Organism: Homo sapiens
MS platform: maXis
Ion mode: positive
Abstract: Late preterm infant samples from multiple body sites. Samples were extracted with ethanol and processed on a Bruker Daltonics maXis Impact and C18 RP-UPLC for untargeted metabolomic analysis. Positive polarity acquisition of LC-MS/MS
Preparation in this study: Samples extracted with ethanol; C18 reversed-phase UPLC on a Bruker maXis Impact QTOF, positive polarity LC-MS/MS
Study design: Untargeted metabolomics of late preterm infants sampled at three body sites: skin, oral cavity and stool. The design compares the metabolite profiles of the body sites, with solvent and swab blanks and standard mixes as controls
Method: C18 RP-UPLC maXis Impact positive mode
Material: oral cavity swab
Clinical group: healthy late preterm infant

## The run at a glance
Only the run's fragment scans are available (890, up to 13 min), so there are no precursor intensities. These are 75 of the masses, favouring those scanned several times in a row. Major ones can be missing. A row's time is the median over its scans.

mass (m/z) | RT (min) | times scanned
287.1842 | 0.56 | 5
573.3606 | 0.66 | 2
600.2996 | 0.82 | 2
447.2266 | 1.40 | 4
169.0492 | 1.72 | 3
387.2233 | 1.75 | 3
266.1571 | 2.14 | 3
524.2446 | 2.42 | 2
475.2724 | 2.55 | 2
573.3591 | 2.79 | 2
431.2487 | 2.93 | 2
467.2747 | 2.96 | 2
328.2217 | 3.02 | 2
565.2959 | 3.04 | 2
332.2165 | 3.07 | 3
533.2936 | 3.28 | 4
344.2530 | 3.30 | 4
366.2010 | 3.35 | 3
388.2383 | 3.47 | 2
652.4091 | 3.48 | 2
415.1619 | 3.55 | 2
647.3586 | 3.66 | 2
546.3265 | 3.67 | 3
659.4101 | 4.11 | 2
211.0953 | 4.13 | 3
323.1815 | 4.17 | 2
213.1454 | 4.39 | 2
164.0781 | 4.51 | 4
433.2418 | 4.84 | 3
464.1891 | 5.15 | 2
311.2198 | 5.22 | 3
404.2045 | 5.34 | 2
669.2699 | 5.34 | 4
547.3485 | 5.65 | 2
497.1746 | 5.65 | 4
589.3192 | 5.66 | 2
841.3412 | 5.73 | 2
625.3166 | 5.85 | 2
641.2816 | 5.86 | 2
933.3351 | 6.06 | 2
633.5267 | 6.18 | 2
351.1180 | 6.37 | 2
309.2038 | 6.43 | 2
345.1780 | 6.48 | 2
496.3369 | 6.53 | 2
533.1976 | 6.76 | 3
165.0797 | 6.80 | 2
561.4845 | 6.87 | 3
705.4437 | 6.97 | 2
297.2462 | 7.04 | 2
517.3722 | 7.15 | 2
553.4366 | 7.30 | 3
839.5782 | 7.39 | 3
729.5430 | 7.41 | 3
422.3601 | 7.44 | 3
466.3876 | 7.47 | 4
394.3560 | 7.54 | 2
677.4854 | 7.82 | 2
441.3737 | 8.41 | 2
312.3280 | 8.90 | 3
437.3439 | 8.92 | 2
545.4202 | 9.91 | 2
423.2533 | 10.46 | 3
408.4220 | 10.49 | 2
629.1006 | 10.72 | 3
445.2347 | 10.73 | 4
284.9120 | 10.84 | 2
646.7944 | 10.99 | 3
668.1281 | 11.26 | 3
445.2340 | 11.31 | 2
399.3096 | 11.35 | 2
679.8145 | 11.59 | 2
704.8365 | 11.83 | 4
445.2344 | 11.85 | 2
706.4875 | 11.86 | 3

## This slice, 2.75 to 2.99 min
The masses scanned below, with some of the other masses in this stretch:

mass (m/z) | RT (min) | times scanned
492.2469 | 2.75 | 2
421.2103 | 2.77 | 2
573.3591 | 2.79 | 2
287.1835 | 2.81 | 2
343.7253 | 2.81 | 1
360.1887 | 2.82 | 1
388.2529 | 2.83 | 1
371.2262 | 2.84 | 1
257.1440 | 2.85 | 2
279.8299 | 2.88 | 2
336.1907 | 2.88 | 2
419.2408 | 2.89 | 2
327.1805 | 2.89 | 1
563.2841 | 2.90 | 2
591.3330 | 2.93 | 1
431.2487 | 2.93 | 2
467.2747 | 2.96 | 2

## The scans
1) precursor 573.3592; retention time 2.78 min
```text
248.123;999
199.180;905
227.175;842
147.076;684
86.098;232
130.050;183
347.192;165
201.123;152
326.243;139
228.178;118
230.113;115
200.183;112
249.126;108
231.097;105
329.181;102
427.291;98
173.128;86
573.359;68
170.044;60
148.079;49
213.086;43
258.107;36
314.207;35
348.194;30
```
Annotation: Tentatively CCC(C)C(NC(=O)C(N)CC(C)C)C(=O)NC(C(=O)NC(C(=O)NC(CCC(N)=O)C(=O)O)C(C)O)C(C)C or a related isomer (C26H48N6O8, [M+H]+).
Ranked candidates for C26H48N6O8 [M+H]+: CCC(C)C(NC(=O)C(N)CC(C)C)C(=O)NC(C(=O)NC(C(=O)NC(CCC(N)=O)C(=O)O)C(C)O)C(C)C 25%; other 75%
Peaks: 86.098 = C5H12N+; 130.050 = C5H8NO3+; 147.076 = C5H11N2O3+; 173.128 = C8H17N2O2+; 199.180 = C11H23N2O+; 201.123 = C9H17N2O3+; 227.175 = C12H23N2O2+; 248.123 = C9H18N3O5+; 573.359 = C26H49N6O8+ (precursor)

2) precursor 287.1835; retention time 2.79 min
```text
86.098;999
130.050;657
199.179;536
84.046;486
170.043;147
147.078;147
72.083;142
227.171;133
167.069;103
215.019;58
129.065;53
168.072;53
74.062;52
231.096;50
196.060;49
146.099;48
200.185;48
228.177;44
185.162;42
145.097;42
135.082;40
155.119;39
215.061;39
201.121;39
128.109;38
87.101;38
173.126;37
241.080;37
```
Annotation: Fragments with one fitting formula: 86.098 C5H12N+, 84.046 C4H6NO+, 74.062 C3H8NO+. Commonly read as 86.098 (leucine or isoleucine immonium), 84.046 (glutamate or glutamine fragment), though other structures fit.

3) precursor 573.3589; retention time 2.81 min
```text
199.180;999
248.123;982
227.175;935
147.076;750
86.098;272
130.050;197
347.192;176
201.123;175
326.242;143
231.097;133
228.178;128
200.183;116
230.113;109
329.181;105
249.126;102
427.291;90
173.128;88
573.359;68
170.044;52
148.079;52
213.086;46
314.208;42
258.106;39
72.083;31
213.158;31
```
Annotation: Tentatively CCC(C)C(NC(=O)C(N)CC(C)C)C(=O)NC(C(=O)NC(C(=O)NC(CCC(N)=O)C(=O)O)C(C)O)C(C)C or a related isomer (C26H48N6O8, [M+H]+).
Ranked candidates for C26H48N6O8 [M+H]+: CCC(C)C(NC(=O)C(N)CC(C)C)C(=O)NC(C(=O)NC(C(=O)NC(CCC(N)=O)C(=O)O)C(C)O)C(C)C 25%; other 75%
Peaks: 86.098 = C5H12N+; 130.050 = C5H8NO3+; 147.076 = C5H11N2O3+; 173.128 = C8H17N2O2+; 199.180 = C11H23N2O+; 201.123 = C9H17N2O3+; 227.175 = C12H23N2O2+; 230.113 = C9H16N3O4+; 248.123 = C9H18N3O5+; 314.208 = C15H28N3O4+; 573.359 = C26H49N6O8+ (precursor)

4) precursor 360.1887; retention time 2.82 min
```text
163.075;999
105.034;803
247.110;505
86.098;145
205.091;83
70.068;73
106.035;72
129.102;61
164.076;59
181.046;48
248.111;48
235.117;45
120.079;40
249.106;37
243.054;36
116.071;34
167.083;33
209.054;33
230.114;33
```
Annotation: C19H26N3O4+; most likely C19H25N3O4 as [M+H]+. No structure assigned. A better scan would help confirm this.
Ranked candidates for C19H25N3O4 [M+H]+: Pro-Phe-Pro, O=C(NC(Cc1ccccc1)C(=O)N1CCCC1C(=O)O)C1CCCN1 46%; Phe-Pro-Pro, NC(Cc1ccccc1)C(=O)N1CCCC1C(=O)N1CCCC1C(=O)O 6%; other 48%
Peaks: 86.098 = C5H12N+; 105.034 = C7H5O+; 129.102 = C6H13N2O+; 163.075 = C10H11O2+

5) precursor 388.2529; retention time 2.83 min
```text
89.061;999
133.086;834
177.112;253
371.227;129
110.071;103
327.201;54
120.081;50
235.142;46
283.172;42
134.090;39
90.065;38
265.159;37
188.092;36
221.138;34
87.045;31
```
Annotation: Likely Octaethylene glycol, OCCOCCOCCOCCOCCOCCOCCOCCO (C16H34O9, [M+NH4]+).
Ranked candidates for C16H34O9 [M+NH4]+: Octaethylene glycol, OCCOCCOCCOCCOCCOCCOCCOCCO 87%; other 13%
Peaks: 89.061 = C4H9O2+ from *CCOCCO; 133.086 = C6H13O3+ from *CCOCCOCCO; 177.112 = C8H17O4+ from *CCOCCOCCOCCO; 327.201 = C14H31O8+ from *OCCOCCOCCOCCOCCOCCOCCO; 371.227 = C16H35O9+ (NH3 lost)

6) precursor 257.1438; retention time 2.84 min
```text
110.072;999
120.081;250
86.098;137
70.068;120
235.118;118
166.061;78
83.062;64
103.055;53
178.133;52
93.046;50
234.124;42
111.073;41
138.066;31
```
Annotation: Fragments with one fitting formula: 86.098 C5H12N+, 83.062 C4H7N2+.

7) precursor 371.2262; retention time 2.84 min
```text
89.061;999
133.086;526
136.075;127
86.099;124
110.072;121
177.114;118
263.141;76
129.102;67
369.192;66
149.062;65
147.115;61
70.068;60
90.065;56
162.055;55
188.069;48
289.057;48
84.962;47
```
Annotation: Comes out with scan 5, and together they fit one molecule, C16H34O9, as [M+NH4]+ there and [M+H]+ here. Tentatively Octaethylene glycol, OCCOCCOCCOCCOCCOCCOCCOCCO or a related isomer (C16H34O9, [M+H]+). Another ion of the same compound would help confirm this.
Peaks: 89.061 = C4H9O2+; 133.086 = C6H13O3+; 147.115 = C11H15+; 177.114 = C8H17O4+

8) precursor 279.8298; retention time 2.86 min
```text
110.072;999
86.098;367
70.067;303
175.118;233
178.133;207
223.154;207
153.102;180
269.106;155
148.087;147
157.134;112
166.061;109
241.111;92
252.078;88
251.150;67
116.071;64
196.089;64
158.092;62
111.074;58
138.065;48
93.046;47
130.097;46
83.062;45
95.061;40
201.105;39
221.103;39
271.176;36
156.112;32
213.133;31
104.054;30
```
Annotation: No confident match or formula.

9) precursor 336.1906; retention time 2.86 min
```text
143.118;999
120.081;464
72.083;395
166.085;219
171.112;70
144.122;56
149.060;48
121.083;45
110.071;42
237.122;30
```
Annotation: Tentatively Ala-Val-Phe, CC(N)C(=O)NC(C(=O)NC(Cc1ccccc1)C(=O)O)C(C)C or a related isomer (C17H25N3O4, [M+H]+).
Ranked candidates for C17H25N3O4 [M+H]+: Ala-Val-Phe, CC(N)C(=O)NC(C(=O)NC(Cc1ccccc1)C(=O)O)C(C)C 25%; Val-Ala-Phe, CC(NC(=O)C(N)C(C)C)C(=O)NC(Cc1ccccc1)C(=O)O 7%; other 68%
Peaks: 72.083 = C4H10N+; 110.071 = C5H8N3+; 120.081 = C8H10N+; 143.118 = C7H15N2O+; 149.060 = C9H9O2+; 166.085 = C9H12NO2+; 171.112 = C8H15N2O2+

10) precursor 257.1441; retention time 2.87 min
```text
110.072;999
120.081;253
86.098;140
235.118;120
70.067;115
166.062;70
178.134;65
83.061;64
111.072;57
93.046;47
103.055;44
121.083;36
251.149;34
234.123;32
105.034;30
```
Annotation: Fragments with one fitting formula: 86.098 C5H12N+, 83.061 C4H7N2+, 70.067 C4H8N+.

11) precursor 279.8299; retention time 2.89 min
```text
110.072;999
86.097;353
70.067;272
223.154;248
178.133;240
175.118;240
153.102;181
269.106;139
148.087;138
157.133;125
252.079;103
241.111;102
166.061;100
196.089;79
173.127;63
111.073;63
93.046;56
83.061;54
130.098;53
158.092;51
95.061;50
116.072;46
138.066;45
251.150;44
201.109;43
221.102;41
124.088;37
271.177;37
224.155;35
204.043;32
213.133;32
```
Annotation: Unknown.

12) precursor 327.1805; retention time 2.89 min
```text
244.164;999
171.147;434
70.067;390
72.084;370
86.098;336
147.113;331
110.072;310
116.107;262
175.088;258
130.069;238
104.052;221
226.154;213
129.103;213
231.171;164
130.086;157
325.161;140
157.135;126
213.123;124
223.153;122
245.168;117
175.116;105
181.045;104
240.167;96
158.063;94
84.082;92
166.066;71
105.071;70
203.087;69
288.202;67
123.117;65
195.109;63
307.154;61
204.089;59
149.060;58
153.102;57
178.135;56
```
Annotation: Fragments with one fitting formula: 157.135 C8H17N2O+, 86.098 C5H12N+, 84.082 C5H10N+, 70.067 C4H8N+. Commonly read as 86.098 (leucine or isoleucine immonium), 70.067 (proline immonium), though other structures fit.

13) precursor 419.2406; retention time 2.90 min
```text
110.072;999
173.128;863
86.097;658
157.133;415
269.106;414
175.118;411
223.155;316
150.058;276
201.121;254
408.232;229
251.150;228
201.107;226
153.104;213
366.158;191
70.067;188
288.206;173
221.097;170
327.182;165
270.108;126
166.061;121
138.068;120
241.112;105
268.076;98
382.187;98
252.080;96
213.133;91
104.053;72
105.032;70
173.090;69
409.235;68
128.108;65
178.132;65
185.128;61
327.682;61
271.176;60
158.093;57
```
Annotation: Fragments with one fitting formula: 86.097 C5H12N+, 70.067 C4H8N+. Commonly read as 86.097 (leucine or isoleucine immonium), 70.067 (proline immonium), though other structures fit.

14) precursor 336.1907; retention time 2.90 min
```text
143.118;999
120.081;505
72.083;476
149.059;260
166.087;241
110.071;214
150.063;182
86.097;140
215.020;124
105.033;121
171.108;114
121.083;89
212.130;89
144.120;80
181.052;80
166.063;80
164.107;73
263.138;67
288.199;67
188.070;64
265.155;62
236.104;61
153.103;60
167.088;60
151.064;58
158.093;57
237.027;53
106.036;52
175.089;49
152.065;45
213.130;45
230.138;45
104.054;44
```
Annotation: Tentatively Ala-Val-Phe, CC(N)C(=O)NC(C(=O)NC(Cc1ccccc1)C(=O)O)C(C)C or a related isomer (C17H25N3O4, [M+H]+).
Peaks: 72.083 = C4H10N+; 86.097 = C5H12N+; 105.033 = C7H5O+; 110.071 = C5H8N3+; 120.081 = C8H10N+; 143.118 = C7H15N2O+; 149.059 = C9H9O2+; 153.103 = C8H13N2O+; 158.093 = C6H12N3O2+; 164.107 = C10H14NO+; 166.087 = C9H12NO2+; 175.089 = C10H11N2O+; 188.070 = C11H10NO2+; 212.130 = C11H18NO3+; 213.130 = C15H17O+; 230.138 = C11H20NO4+; 236.104 = C11H14N3O3+; 263.138 = C14H19N2O3+ (C3H7NO lost); 265.155 = C14H21N2O3+ (C3H5NO lost)

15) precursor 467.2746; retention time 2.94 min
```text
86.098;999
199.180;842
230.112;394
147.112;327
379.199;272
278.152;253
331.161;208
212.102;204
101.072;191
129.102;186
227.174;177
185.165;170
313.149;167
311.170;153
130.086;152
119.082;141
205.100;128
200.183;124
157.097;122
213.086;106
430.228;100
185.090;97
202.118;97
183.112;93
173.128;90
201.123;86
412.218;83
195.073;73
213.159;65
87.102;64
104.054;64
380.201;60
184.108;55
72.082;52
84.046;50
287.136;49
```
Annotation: Fragments with one fitting formula: 101.072 C4H9N2O+, 86.098 C5H12N+, 72.082 C4H10N+. Commonly read as 86.098 (leucine or isoleucine immonium), though other structures fit.

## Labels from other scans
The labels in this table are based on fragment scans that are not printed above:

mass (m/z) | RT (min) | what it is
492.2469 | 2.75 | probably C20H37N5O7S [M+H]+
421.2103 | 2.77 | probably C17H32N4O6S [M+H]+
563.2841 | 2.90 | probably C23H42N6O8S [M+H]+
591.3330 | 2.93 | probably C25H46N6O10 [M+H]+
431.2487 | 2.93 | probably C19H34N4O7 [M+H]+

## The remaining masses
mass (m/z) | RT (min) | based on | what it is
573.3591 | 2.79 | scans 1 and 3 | tentatively CCC(C)C(NC(=O)C(N)CC(C)C)C(=O)NC(C(=O)NC(C(=O)NC(CCC(N)=O)C(=O)O)C(C)O)C(C)C or an isomer, C26H48N6O8 [M+H]+
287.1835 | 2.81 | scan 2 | unknown
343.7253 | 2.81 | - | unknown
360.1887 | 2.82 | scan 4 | probably C19H25N3O4 [M+H]+
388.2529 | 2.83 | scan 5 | likely Octaethylene glycol, C16H34O9 [M+NH4]+, usually a lab contaminant
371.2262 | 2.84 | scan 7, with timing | probably [M+H]+ of the molecule that gives 388.2529 (likely Octaethylene glycol), usually a lab contaminant
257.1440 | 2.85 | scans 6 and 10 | unknown
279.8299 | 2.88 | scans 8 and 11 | unknown
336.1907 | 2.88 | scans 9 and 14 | tentatively Ala-Val-Phe or an isomer, C17H25N3O4 [M+H]+
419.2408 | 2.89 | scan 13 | unknown
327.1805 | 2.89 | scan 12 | unknown
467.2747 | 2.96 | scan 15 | unknown

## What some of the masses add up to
- At 2.83 min, 2 masses probably come from one molecule, likely Octaethylene glycol (C16H34O9), usually a lab contaminant: 388.2529 [M+NH4]+ and 371.2262 [M+H]+.